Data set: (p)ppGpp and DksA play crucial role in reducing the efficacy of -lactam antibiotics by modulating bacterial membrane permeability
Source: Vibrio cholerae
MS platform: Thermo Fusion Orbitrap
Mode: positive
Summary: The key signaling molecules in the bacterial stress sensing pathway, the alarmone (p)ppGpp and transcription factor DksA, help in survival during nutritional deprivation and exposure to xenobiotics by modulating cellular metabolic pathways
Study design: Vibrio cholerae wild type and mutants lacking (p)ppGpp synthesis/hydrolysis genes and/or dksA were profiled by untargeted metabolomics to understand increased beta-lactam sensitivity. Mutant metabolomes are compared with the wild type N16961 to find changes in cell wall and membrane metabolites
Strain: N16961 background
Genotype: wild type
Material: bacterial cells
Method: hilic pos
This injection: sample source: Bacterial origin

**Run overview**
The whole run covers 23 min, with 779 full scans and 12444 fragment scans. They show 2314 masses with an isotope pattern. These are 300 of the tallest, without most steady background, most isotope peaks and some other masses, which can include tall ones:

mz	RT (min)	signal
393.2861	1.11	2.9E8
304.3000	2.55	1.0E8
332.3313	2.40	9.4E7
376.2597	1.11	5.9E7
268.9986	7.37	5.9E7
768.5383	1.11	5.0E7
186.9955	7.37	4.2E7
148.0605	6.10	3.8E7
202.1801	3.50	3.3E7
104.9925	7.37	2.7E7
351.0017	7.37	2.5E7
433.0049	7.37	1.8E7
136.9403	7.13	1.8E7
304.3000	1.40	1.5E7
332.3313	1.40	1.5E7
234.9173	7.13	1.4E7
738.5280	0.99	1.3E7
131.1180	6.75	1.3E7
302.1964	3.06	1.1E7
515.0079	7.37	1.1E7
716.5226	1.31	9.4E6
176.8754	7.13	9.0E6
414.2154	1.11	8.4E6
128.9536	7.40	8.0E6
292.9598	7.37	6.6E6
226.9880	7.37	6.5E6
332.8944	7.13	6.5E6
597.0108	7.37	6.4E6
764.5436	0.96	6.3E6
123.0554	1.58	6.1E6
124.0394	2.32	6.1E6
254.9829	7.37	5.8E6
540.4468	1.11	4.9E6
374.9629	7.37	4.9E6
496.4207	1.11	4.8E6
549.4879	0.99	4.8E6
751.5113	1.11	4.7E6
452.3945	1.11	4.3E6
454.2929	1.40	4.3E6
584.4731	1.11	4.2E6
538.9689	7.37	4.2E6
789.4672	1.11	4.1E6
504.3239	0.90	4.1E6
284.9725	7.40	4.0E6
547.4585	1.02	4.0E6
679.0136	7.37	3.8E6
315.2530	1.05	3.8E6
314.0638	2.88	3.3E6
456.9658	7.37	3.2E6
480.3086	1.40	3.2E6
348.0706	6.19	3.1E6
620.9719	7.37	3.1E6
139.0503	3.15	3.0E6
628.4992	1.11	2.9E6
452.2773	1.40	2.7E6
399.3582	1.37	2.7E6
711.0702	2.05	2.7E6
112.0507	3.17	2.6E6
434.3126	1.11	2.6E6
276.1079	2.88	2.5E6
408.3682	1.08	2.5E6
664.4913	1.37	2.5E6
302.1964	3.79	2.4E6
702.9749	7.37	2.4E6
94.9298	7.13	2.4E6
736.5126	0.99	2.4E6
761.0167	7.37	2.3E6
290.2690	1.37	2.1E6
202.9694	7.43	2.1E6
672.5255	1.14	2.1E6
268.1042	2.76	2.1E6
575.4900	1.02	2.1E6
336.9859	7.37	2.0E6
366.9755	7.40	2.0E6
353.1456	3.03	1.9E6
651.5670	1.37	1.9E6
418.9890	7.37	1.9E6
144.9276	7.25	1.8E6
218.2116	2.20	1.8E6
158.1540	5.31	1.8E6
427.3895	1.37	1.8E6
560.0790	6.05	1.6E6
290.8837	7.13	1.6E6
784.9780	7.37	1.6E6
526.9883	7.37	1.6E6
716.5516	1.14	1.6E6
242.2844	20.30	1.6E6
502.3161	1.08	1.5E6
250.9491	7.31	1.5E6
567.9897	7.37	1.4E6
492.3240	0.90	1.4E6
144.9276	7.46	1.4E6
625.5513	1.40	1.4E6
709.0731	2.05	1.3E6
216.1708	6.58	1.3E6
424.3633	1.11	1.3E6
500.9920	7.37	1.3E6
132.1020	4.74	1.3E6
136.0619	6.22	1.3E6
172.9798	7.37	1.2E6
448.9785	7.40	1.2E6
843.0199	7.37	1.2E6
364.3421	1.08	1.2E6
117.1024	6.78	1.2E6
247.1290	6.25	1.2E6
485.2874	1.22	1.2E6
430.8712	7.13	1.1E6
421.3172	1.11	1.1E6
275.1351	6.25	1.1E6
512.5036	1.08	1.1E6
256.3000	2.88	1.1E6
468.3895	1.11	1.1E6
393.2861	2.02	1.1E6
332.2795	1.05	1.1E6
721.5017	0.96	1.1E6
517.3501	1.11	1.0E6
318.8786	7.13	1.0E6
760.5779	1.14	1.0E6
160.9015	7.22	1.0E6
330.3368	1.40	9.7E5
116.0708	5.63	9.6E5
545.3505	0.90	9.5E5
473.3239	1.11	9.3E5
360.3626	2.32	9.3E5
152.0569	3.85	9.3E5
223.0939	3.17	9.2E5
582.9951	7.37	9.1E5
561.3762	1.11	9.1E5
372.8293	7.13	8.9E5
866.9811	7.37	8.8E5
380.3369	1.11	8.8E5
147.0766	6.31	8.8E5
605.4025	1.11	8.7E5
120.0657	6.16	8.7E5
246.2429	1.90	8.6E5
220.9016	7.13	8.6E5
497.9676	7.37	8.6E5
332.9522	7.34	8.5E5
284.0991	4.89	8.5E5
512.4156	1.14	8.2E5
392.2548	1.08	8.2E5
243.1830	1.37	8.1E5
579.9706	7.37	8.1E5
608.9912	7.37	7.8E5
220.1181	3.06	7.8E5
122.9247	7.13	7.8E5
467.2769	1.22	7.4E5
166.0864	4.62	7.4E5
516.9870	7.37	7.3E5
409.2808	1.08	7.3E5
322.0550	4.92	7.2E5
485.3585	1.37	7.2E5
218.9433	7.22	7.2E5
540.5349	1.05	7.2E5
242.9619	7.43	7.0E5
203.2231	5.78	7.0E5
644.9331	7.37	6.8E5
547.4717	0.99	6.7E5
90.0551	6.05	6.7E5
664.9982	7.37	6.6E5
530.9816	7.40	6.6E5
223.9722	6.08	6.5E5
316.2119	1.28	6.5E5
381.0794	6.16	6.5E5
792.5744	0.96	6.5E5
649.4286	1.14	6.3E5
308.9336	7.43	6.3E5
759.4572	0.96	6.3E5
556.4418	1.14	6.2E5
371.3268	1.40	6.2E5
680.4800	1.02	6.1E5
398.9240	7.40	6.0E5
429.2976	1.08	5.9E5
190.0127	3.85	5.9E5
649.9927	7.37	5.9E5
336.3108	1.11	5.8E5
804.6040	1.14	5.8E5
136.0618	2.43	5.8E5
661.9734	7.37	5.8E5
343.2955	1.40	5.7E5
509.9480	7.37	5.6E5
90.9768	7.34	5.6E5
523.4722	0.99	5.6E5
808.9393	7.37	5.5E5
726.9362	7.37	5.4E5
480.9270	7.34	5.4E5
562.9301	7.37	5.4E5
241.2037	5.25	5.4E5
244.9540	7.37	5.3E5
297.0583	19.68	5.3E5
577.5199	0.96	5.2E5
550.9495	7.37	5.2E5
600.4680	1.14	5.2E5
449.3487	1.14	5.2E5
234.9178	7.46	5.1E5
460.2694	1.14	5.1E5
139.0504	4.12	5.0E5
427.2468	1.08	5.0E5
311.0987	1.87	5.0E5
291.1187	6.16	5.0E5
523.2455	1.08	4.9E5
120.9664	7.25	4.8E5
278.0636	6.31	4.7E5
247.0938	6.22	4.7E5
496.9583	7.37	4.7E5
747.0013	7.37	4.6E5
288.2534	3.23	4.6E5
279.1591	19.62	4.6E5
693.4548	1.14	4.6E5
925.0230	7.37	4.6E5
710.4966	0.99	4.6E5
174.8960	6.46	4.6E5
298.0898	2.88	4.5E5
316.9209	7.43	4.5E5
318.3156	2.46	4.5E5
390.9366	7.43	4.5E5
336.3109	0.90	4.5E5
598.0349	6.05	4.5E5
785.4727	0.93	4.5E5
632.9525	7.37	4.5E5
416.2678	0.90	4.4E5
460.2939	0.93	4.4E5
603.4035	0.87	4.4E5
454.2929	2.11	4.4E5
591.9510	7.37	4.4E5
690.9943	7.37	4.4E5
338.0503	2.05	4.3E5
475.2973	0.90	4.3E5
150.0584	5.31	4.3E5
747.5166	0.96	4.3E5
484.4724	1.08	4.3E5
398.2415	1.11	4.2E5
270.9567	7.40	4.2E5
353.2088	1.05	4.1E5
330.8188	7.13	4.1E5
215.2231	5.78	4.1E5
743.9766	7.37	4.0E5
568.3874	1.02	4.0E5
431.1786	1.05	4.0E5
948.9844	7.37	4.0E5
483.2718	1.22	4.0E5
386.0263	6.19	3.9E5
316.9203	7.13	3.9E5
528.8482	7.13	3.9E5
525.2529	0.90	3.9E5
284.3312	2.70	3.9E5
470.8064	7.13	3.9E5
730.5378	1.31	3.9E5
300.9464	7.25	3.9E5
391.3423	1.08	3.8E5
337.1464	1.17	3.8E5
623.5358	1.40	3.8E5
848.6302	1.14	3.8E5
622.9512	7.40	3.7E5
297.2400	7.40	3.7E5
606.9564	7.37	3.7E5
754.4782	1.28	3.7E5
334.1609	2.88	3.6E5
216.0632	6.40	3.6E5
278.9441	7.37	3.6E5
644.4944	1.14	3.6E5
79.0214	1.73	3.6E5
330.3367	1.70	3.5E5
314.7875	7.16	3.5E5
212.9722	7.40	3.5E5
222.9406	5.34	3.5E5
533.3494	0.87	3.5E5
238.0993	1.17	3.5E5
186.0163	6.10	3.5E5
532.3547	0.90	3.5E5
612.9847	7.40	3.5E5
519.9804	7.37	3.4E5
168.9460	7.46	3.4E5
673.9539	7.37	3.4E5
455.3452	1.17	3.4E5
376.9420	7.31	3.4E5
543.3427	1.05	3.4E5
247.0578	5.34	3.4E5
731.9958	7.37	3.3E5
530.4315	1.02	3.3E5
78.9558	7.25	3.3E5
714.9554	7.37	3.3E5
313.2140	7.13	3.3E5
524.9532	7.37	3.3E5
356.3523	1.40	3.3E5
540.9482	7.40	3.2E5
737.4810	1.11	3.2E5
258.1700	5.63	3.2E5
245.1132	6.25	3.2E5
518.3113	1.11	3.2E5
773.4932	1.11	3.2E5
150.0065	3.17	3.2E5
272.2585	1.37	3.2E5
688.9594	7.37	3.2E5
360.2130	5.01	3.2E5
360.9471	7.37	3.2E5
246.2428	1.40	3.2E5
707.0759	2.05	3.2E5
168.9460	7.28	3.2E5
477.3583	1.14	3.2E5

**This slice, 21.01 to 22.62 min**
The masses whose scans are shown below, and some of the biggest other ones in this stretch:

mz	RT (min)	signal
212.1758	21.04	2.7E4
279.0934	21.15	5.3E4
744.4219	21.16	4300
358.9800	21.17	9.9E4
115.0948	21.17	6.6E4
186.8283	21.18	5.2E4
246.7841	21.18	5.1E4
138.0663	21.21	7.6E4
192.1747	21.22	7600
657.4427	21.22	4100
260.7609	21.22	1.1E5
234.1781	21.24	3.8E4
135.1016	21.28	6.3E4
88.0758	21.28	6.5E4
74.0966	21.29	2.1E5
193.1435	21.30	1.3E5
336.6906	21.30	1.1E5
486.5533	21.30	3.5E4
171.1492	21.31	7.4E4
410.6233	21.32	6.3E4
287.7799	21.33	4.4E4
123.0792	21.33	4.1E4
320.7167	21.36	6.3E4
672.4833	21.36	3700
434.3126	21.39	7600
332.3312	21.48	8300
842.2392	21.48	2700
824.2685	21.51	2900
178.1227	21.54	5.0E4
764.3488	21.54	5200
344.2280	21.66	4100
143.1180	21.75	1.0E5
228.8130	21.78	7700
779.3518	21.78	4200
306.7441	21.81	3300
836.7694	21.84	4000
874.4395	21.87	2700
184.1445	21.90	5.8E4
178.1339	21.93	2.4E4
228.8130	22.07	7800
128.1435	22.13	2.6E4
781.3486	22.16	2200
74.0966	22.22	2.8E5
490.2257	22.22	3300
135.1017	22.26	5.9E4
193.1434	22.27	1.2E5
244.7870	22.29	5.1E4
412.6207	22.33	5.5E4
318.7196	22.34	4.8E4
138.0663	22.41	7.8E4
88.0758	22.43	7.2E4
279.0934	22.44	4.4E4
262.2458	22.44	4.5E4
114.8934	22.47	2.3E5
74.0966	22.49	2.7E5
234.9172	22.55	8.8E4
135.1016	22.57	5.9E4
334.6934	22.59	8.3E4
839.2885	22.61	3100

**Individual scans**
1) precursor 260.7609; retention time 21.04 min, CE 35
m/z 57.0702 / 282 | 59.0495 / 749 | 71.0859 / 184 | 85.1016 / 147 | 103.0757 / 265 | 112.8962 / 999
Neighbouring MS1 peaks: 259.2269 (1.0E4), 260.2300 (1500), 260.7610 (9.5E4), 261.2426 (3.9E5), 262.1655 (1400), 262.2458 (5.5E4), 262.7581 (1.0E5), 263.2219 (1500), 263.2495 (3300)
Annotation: Small ions: 59.0495 C3H7O+, 57.0702 C4H9+. The spectrum may be mixed.

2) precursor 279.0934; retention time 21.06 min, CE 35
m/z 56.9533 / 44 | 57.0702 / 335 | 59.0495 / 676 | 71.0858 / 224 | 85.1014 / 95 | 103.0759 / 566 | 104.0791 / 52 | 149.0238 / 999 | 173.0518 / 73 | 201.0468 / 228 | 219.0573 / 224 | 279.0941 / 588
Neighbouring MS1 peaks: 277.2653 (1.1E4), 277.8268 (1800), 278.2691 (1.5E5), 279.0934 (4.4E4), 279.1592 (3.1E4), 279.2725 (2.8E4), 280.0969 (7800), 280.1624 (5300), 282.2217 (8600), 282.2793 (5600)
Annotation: Best ion formula, uncertain: C18H16OP+. The spectrum may be mixed.

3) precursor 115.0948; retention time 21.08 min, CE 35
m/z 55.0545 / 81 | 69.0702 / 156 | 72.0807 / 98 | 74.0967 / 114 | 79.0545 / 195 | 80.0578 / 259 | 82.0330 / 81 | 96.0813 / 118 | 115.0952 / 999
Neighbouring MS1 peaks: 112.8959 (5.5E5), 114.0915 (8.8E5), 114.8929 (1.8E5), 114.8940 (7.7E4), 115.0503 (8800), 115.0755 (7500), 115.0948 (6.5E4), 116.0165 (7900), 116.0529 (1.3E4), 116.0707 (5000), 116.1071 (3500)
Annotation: Ion formula C6H12NO+; adduct and structure open. What was isolated is the M+1 isotope of that ion. The spectrum may be mixed.

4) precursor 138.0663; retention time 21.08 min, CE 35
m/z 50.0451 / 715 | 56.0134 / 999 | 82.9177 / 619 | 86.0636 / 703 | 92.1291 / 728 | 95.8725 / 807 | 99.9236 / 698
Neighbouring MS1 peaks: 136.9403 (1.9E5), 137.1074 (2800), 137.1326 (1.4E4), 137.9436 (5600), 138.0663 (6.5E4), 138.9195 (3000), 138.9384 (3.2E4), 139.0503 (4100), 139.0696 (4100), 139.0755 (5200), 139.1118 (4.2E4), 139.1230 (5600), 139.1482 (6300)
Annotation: Ion C6H8N3O+, likely [M+H]+ of C6H7N3O; structure open. Some main peaks are unassigned, so the spectrum may be mixed.

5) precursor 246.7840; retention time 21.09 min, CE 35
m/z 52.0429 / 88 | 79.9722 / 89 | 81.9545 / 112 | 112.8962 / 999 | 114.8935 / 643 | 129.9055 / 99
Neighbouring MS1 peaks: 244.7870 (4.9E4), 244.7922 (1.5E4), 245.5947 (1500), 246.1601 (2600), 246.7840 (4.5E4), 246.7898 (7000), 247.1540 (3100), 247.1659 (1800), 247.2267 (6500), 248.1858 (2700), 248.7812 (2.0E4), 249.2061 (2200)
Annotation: Reads as inorganic or metal-containing ion.

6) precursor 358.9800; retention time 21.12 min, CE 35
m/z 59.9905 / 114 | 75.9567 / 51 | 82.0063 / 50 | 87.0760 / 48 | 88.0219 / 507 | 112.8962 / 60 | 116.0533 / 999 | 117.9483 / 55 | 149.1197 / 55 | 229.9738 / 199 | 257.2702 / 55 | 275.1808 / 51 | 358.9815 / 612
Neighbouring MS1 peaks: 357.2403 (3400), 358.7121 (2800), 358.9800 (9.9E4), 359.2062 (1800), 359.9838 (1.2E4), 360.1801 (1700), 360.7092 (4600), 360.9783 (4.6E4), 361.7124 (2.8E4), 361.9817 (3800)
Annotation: Probably not a sample metabolite as such: aluminium adduct ion, AlC15H8O7S+.

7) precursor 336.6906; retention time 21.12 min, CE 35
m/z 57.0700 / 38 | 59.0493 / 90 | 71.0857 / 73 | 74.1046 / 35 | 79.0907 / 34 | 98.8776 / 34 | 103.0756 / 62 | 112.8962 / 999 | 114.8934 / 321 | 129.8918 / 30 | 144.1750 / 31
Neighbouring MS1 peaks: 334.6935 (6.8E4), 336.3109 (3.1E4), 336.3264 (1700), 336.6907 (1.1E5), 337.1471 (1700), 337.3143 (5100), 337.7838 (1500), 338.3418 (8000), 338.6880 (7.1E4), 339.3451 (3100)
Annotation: Reads as inorganic or metal-containing ion.

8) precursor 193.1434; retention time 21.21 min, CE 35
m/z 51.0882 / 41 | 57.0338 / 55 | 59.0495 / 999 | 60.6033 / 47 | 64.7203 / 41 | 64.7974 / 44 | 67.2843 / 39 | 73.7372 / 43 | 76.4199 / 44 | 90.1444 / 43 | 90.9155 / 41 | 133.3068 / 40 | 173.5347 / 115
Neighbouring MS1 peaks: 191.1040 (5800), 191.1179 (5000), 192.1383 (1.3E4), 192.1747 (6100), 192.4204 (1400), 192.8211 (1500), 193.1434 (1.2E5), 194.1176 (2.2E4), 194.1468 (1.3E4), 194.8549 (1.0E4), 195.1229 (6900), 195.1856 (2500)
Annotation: Ion formula C9H21O4+; adduct and structure open.
Peaks: 57.0338 C3H5O+; 59.0495 C3H7O+
Ranked candidates for C9H20O4 [M+H]+: 2-[2-(2-hydroxypropoxy)propoxy]propan-1-ol, CC(O)COC(C)COC(C)CO, p=37%; CC(CO)OCCCOCCCO (in silico), p=3%; not listed, p=60%

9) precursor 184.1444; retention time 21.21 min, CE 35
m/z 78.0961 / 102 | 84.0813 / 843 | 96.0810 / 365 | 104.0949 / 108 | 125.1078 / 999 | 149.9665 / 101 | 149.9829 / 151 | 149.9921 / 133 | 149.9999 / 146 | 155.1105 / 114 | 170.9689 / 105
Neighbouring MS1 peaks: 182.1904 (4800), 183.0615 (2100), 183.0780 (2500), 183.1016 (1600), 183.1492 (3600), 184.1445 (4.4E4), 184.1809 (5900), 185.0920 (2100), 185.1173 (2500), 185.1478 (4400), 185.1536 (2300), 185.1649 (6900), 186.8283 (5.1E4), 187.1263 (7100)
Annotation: Best ion formula, uncertain: C9H18N3O+.
Peaks: 84.0813 C5H10N+; 96.0810 C6H10N+ (C3H8N2O lost); 125.1078 C7H13N2+ (C2H5NO lost)

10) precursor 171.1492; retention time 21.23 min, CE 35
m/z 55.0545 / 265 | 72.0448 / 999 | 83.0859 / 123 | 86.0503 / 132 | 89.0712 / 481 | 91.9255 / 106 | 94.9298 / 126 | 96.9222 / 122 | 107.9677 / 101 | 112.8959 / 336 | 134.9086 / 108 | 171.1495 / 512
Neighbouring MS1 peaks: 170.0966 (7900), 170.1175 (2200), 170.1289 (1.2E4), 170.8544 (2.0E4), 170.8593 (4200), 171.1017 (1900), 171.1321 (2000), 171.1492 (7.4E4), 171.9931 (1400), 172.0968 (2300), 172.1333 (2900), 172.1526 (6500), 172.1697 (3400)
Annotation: Tentatively 3-Cyclohexyl-1,1-dimethylurea, CN(C)C(=O)NC1CCCCC1 (C9H18N2O, [M+H]+).
Peaks: 55.0545 C4H7+; 72.0448 C3H6NO+ (C6H13N lost); 83.0859 C6H11+ (C3H8N2O lost); 89.0712 C3H9N2O+ (C6H10 lost); 171.1495 C9H19N2O+ precursor
Ranked candidates for C9H18N2O [M+H]+: 3-Cyclohexyl-1,1-dimethylurea, CN(C)C(=O)NC1CCCCC1, p=59%; N,N,4,4,6-pentamethyl-5,6-dihydro-1,3-oxazin-2-amine, CC1CC(C)(C)N=C(N(C)C)O1, p=5%; not listed, p=36%

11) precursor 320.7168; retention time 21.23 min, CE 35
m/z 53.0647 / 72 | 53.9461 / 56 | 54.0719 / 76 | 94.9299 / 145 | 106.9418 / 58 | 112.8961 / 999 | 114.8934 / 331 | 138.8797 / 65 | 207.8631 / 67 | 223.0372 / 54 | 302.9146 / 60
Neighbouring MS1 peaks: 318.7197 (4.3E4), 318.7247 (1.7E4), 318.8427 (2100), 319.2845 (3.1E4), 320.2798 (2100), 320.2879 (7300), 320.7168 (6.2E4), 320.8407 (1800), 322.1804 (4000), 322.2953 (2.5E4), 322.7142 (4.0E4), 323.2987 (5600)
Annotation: Reads as inorganic or metal-containing ion. A better scan would help confirm this.

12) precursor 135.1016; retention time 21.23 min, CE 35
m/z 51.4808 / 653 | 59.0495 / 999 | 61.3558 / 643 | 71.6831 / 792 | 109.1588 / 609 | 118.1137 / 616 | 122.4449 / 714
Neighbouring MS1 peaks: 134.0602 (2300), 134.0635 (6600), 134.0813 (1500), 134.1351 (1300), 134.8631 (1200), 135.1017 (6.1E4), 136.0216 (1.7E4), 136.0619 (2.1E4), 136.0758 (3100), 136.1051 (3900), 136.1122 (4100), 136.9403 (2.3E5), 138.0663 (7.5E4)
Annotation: Ion formula C6H15O3+; adduct and structure open. A better scan would help confirm this. Some main peaks are unassigned, so the spectrum may be mixed.

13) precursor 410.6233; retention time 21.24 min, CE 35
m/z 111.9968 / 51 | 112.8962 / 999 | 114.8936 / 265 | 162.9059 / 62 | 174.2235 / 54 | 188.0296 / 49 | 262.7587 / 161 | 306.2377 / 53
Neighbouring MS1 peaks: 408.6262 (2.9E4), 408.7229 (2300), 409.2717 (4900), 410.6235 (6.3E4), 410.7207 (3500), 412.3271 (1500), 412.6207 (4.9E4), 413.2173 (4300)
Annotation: Reads as inorganic or metal-containing ion. A better scan would help confirm this.

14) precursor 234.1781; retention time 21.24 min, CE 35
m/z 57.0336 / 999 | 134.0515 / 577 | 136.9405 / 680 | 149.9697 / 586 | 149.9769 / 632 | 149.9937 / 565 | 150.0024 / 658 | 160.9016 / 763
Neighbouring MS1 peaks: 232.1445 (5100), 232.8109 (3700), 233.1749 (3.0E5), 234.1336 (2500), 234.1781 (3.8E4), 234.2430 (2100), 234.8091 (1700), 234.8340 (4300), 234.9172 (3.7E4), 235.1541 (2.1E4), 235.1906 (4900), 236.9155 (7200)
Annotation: Best ion formula, uncertain: C12H25O4+. What was isolated is the M+1 isotope of that ion. The spectrum may be mixed.

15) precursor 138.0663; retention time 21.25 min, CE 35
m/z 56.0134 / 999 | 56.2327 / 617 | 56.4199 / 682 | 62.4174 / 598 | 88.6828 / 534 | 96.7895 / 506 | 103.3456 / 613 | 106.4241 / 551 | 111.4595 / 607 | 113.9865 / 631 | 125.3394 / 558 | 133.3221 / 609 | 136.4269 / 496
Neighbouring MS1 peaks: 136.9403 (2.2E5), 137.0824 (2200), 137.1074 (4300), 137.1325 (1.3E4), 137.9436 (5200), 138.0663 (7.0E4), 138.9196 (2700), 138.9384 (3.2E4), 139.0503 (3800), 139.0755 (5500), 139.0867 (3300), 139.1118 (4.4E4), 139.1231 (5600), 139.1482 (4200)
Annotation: Ion formula C6H8N3O+; adduct and structure open. A better scan would help confirm this. Some main peaks are unassigned, so the spectrum may be mixed.

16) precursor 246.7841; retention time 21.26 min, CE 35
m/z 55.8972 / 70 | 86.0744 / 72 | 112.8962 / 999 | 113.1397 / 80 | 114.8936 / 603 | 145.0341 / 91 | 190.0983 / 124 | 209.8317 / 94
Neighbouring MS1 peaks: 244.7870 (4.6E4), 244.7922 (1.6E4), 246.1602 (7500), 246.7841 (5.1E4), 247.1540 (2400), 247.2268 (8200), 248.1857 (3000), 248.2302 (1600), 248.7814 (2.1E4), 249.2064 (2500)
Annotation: Reads as inorganic or metal-containing ion. A better scan would help confirm this.

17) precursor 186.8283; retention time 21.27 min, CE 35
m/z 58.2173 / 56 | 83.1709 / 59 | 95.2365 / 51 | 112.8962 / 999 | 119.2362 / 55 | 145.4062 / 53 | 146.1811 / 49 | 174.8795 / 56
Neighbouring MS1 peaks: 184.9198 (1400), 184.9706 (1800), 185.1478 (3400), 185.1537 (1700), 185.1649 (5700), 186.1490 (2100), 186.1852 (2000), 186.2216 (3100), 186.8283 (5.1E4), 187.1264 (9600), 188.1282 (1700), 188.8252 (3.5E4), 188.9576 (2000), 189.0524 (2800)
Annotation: Reads as inorganic or metal-containing ion. A better scan would help confirm this.

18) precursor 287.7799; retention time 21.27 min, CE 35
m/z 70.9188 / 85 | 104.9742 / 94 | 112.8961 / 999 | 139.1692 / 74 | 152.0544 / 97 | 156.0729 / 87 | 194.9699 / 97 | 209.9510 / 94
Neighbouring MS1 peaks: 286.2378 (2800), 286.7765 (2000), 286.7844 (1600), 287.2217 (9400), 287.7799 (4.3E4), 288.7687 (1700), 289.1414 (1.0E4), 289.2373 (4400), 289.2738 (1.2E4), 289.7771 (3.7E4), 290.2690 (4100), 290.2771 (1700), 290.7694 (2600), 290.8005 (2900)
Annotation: Reads as inorganic or metal-containing ion.

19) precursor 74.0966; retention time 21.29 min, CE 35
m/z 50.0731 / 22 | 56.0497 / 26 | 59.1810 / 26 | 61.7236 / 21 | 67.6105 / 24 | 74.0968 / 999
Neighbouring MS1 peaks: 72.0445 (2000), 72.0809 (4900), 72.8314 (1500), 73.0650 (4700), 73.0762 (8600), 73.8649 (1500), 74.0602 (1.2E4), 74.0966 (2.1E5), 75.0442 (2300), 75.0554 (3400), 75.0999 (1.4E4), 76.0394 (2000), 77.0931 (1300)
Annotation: Best ion formula, uncertain: C4H12N+. A better scan would help confirm this.

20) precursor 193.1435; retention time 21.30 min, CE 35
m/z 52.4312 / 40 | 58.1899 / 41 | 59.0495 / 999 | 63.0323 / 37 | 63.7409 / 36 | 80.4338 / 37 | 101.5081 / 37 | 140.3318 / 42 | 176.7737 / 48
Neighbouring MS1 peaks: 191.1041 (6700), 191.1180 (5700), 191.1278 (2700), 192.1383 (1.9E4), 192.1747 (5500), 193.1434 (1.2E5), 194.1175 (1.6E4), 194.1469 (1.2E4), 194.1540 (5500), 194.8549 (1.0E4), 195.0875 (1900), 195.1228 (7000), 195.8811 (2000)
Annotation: Ion formula C9H21O4+; adduct and structure open. A better scan would help confirm this.
Peaks: 59.0495 C3H7O+

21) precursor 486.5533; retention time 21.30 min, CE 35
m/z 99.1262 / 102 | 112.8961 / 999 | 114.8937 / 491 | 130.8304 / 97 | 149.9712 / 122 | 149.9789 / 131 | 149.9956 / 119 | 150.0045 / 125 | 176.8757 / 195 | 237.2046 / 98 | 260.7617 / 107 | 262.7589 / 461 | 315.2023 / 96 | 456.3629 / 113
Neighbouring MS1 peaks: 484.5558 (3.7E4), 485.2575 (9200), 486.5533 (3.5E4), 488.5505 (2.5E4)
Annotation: Reads as inorganic or metal-containing ion.

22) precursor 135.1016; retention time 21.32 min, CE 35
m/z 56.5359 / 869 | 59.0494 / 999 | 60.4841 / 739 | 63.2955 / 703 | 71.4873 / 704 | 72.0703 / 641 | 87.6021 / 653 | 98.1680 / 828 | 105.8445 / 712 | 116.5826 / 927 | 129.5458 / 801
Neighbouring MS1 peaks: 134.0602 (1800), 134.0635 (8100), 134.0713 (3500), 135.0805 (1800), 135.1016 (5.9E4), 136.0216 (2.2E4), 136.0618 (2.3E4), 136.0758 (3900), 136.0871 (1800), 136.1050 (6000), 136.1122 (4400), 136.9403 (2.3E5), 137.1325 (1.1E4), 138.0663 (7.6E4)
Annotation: Ion formula C6H15O3+; adduct and structure open. A better scan would help confirm this. Some main peaks are unassigned, so the spectrum may be mixed.

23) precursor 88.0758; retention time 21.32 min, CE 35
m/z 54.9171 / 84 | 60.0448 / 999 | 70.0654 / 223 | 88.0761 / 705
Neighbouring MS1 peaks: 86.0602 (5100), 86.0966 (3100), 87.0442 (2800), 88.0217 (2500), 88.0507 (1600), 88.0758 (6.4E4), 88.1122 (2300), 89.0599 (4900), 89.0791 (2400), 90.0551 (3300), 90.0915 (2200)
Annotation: Ion C4H10NO+, likely [M+H]+ of C4H9NO; structure open.
Peaks: 60.0448 C2H6NO+ (C2H4 lost); 70.0654 C4H8N+ (H2O lost); 88.0761 C4H10NO+ precursor

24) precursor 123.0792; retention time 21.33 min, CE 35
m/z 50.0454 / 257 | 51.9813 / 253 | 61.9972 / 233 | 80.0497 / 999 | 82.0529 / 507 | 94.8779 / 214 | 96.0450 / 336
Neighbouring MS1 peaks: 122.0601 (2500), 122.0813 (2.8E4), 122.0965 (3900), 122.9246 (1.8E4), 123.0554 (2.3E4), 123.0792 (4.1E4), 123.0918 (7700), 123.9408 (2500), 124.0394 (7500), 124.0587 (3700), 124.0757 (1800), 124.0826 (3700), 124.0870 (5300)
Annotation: Small ions: 80.0497 C5H6N+. The spectrum may be mixed.

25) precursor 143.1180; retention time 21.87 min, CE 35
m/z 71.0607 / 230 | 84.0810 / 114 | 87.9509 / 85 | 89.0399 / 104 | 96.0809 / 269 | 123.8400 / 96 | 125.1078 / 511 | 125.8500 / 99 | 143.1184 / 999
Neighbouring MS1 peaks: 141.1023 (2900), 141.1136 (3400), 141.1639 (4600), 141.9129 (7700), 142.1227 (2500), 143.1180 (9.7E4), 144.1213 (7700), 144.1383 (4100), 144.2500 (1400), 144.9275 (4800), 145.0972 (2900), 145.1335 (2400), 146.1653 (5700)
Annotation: Ion C7H15N2O+, likely [M+H]+ of C7H14N2O; structure open.
Peaks: 71.0607 C3H7N2+ (C4H8O lost); 84.0810 C5H10N+ (C2H5NO lost); 96.0809 C6H10N+ (CH5NO lost); 125.1078 C7H13N2+ (H2O lost); 143.1184 C7H15N2O+ precursor

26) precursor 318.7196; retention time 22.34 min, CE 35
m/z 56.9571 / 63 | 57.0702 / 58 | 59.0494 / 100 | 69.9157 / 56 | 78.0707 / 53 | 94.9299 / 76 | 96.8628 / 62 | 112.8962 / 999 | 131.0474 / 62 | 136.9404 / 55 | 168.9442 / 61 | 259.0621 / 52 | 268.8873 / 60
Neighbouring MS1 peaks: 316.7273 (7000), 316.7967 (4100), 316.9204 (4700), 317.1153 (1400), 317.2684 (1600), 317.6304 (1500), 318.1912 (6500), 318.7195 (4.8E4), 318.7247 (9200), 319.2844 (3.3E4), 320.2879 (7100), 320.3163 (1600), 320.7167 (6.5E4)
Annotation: Reads as inorganic or metal-containing ion. A better scan would help confirm this. The spectrum may be mixed.

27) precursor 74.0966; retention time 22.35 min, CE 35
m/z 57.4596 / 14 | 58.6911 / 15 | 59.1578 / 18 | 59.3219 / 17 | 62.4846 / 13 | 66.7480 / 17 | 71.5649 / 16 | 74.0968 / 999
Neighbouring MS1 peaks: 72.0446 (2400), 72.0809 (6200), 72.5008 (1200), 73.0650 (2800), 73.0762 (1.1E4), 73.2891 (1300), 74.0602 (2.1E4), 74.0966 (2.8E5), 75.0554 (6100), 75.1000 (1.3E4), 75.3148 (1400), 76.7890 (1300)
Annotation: Best ion formula, uncertain: C4H12N+. A better scan would help confirm this.

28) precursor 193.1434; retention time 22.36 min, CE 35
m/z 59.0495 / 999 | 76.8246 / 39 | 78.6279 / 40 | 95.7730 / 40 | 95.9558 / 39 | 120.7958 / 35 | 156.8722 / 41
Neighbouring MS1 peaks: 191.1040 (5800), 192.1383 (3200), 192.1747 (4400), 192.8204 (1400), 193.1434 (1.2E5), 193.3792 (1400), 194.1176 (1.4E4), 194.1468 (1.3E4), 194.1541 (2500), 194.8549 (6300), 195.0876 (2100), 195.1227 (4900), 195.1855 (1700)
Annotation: Ion formula C9H21O4+; adduct and structure open.
Peaks: 59.0495 C3H7O+

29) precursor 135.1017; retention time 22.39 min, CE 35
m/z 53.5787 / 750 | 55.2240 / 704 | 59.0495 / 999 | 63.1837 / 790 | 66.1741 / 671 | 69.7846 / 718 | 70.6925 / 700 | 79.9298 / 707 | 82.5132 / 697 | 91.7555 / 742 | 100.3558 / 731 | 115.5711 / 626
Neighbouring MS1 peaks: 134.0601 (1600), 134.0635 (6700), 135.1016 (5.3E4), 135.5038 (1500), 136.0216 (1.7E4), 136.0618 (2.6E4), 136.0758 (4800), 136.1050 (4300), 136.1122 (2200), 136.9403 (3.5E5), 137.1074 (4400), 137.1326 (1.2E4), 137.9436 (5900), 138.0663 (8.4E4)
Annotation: Ion formula C6H15O3+; adduct and structure open. A better scan would help confirm this. Some main peaks are unassigned, so the spectrum may be mixed.

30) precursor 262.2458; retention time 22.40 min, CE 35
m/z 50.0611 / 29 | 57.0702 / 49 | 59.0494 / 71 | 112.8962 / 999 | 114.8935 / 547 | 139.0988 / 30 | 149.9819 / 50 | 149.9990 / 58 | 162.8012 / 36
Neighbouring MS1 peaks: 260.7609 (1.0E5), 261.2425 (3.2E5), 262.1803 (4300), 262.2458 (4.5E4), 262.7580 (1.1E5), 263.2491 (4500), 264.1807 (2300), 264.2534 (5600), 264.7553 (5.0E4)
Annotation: Ion formula C15H33O3+; adduct and structure open. What was isolated is the M+1 isotope of that ion. The spectrum may be mixed.

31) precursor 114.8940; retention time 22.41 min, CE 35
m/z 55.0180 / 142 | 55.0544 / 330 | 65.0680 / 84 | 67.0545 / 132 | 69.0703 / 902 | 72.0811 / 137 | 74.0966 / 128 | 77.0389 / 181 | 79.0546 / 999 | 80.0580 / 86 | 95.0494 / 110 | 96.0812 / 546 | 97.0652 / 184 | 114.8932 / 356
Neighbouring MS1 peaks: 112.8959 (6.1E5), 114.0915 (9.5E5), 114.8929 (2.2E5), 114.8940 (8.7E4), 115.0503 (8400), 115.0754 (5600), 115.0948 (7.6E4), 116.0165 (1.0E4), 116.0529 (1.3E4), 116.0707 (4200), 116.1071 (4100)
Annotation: No confident match or formula.

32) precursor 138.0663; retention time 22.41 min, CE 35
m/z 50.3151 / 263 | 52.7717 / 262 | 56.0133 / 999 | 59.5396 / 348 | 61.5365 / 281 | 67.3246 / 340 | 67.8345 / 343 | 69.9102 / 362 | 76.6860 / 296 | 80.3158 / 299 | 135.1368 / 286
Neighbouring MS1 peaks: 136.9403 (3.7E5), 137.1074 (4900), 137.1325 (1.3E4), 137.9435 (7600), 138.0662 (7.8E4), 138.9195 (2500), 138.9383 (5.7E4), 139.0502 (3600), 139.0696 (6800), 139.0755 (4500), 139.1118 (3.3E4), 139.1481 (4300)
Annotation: Ion formula C6H8N3O+; adduct and structure open. Some main peaks are unassigned, so the spectrum may be mixed.

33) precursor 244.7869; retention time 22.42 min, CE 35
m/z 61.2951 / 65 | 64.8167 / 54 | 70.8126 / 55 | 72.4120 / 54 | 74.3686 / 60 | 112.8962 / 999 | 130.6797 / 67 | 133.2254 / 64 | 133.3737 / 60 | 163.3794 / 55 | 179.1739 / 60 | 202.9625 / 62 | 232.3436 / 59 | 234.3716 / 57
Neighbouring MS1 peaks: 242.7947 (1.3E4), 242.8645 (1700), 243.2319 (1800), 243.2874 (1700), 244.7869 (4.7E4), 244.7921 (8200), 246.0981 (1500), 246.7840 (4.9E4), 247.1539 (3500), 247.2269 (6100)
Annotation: Reads as inorganic or metal-containing ion. A better scan would help confirm this.

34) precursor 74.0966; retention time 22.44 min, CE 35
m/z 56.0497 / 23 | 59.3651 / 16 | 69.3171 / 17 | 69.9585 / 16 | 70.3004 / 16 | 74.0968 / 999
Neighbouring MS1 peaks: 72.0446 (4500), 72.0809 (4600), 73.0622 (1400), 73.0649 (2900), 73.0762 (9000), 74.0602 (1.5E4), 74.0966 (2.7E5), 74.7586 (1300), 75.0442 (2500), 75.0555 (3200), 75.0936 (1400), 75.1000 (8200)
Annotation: Best ion formula, uncertain: C4H12N+. A better scan would help confirm this.

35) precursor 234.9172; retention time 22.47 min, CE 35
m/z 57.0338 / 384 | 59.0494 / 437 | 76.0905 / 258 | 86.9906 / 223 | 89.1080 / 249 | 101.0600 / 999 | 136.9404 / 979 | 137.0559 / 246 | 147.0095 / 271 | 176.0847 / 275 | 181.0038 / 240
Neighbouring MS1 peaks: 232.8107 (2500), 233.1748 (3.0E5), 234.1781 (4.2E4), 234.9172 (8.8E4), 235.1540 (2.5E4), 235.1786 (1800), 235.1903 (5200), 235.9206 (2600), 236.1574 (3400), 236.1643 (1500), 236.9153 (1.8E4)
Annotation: Mass differences fit H3PO4 to 136.9404.

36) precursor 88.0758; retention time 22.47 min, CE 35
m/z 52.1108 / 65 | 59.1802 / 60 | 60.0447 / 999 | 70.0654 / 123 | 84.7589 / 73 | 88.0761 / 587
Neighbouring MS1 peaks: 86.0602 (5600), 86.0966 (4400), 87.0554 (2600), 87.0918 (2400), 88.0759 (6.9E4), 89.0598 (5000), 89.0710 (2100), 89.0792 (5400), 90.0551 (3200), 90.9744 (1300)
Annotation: Ion C4H10NO+, likely [M+H]+ of C4H9NO; structure open.
Peaks: 60.0447 C2H6NO+ (C2H4 lost); 70.0654 C4H8N+ (H2O lost); 88.0761 C4H10NO+ precursor
Ranked candidates for C4H9NO [M+H]+: N-ethylacetamide, CCNC(C)=O, p=27%; Butyramide, CCCC(N)=O, p=8%; not listed, p=65%

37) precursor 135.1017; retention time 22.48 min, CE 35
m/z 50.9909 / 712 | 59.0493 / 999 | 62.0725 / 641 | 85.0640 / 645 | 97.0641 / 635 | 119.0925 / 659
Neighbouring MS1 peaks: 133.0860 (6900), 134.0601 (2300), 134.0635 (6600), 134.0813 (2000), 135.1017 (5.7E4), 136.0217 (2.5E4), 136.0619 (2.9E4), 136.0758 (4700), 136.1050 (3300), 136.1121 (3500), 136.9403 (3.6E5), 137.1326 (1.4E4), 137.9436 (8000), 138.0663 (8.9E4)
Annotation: Ion C6H15O3+, likely [M+H]+ of C6H14O3; structure open.

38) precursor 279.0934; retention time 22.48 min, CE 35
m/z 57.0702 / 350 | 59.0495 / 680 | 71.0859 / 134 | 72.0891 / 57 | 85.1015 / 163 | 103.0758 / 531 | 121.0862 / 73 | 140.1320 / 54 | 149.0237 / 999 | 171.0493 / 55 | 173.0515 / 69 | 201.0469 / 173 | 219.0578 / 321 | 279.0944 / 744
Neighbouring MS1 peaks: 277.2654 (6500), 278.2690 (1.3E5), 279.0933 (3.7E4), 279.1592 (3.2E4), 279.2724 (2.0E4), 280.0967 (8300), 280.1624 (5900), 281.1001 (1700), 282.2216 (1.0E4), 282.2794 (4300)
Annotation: Best ion formula, uncertain: C18H16OP+. The spectrum may be mixed.

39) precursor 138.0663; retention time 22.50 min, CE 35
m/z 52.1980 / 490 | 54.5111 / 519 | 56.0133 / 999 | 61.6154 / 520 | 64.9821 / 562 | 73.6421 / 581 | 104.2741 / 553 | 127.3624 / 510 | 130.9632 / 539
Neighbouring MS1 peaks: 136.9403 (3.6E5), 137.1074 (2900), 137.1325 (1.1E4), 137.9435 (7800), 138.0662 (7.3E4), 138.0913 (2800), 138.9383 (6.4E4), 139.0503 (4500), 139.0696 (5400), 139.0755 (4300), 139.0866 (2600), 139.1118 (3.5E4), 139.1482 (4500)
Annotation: Ion formula C6H8N3O+; adduct and structure open. Some main peaks are unassigned, so the spectrum may be mixed.

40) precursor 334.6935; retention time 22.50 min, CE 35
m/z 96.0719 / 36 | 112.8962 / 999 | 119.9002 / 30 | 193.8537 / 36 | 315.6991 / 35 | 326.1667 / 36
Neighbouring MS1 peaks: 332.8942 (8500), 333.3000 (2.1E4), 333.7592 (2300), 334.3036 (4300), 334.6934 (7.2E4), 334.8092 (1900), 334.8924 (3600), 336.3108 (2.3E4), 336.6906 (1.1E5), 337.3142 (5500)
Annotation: Reads as inorganic or metal-containing ion.

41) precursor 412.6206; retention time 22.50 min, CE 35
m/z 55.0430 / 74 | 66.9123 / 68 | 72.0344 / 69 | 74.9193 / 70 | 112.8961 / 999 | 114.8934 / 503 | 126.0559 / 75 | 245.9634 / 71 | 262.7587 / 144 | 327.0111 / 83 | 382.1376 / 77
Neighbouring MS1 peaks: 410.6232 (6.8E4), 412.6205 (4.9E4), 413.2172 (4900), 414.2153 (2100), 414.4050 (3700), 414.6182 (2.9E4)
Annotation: Reads as inorganic or metal-containing ion. A better scan would help confirm this.

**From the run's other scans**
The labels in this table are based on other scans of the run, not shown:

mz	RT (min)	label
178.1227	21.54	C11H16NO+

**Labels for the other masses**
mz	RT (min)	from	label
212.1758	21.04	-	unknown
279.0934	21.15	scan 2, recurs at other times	tentatively C18H16OP+ (the spectrum may be mixed) (perhaps background, or a peak's tail)
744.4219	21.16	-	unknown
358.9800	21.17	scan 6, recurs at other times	probably an aluminium adduct ion (perhaps background, or a peak's tail)
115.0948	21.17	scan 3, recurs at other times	perhaps an isotope peak of C6H12NO+ (perhaps background, or a peak's tail)
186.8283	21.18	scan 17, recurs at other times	probably an inorganic or metal-containing ion (perhaps background, or a peak's tail)
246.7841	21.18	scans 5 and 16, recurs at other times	probably an inorganic or metal-containing ion (perhaps background, or a peak's tail)
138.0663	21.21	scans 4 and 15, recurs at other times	probably C6H7N3O [M+H]+ (the spectrum may be mixed) (perhaps background, or a peak's tail)
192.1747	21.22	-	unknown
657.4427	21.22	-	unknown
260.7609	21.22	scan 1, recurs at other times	unknown (perhaps background, or a peak's tail)
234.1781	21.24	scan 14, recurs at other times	perhaps an isotope peak of C12H25O4+ (perhaps background, or a peak's tail)
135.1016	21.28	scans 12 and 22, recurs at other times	probably C6H15O3+ (the spectrum may be mixed) (perhaps background, or a peak's tail)
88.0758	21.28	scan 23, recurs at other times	probably C4H9NO [M+H]+ (perhaps background, or a peak's tail)
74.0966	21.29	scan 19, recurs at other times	tentatively C4H12N+ (perhaps background, or a peak's tail)
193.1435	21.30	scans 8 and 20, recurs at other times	C9H21O4+ (perhaps background, or a peak's tail)
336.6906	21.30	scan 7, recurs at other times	probably an inorganic or metal-containing ion (perhaps background, or a peak's tail)
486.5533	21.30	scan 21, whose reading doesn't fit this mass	unknown
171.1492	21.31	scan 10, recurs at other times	tentatively 3-Cyclohexyl-1,1-dimethylurea, C9H18N2O [M+H]+ (perhaps background, or a peak's tail)
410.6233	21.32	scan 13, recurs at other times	probably an inorganic or metal-containing ion (perhaps background, or a peak's tail)
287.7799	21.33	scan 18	probably an inorganic or metal-containing ion
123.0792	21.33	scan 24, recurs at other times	unknown (perhaps background, or a peak's tail)
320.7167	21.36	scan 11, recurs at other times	probably an inorganic or metal-containing ion (perhaps background, or a peak's tail)
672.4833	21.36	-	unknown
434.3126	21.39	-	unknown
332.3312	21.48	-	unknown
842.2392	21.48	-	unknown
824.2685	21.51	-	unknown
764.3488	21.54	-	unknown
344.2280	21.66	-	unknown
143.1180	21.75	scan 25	probably C7H14N2O [M+H]+
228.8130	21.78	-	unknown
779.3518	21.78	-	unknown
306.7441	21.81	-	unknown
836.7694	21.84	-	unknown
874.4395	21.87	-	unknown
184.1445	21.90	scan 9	tentatively C9H18N3O+
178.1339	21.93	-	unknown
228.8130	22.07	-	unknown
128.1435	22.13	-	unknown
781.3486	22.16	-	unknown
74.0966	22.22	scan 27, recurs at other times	tentatively C4H12N+ (perhaps background, or a peak's tail)
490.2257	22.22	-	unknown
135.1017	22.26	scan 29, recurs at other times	probably C6H15O3+ (the spectrum may be mixed) (perhaps background, or a peak's tail)
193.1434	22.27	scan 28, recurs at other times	C9H21O4+ (perhaps background, or a peak's tail)
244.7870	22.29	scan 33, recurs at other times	probably an inorganic or metal-containing ion (perhaps background, or a peak's tail)
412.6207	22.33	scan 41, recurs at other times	probably an inorganic or metal-containing ion (perhaps background, or a peak's tail)
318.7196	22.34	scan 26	probably an inorganic or metal-containing ion
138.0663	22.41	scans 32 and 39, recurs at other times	probably C6H8N3O+ (the spectrum may be mixed) (perhaps background, or a peak's tail)
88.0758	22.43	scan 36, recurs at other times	probably C4H9NO [M+H]+ (perhaps background, or a peak's tail)
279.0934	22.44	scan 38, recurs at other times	tentatively C18H16OP+ (the spectrum may be mixed) (perhaps background, or a peak's tail)
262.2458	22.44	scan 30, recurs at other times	perhaps an isotope peak of C15H33O3+ (perhaps background, or a peak's tail)
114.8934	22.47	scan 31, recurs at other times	unknown (perhaps background, or a peak's tail)
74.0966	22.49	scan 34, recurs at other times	tentatively C4H12N+ (perhaps background, or a peak's tail)
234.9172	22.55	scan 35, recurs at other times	unknown (perhaps background, or a peak's tail)
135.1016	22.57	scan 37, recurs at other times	probably C6H14O3 [M+H]+ (perhaps background, or a peak's tail)
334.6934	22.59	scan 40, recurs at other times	probably an inorganic or metal-containing ion (perhaps background, or a peak's tail)
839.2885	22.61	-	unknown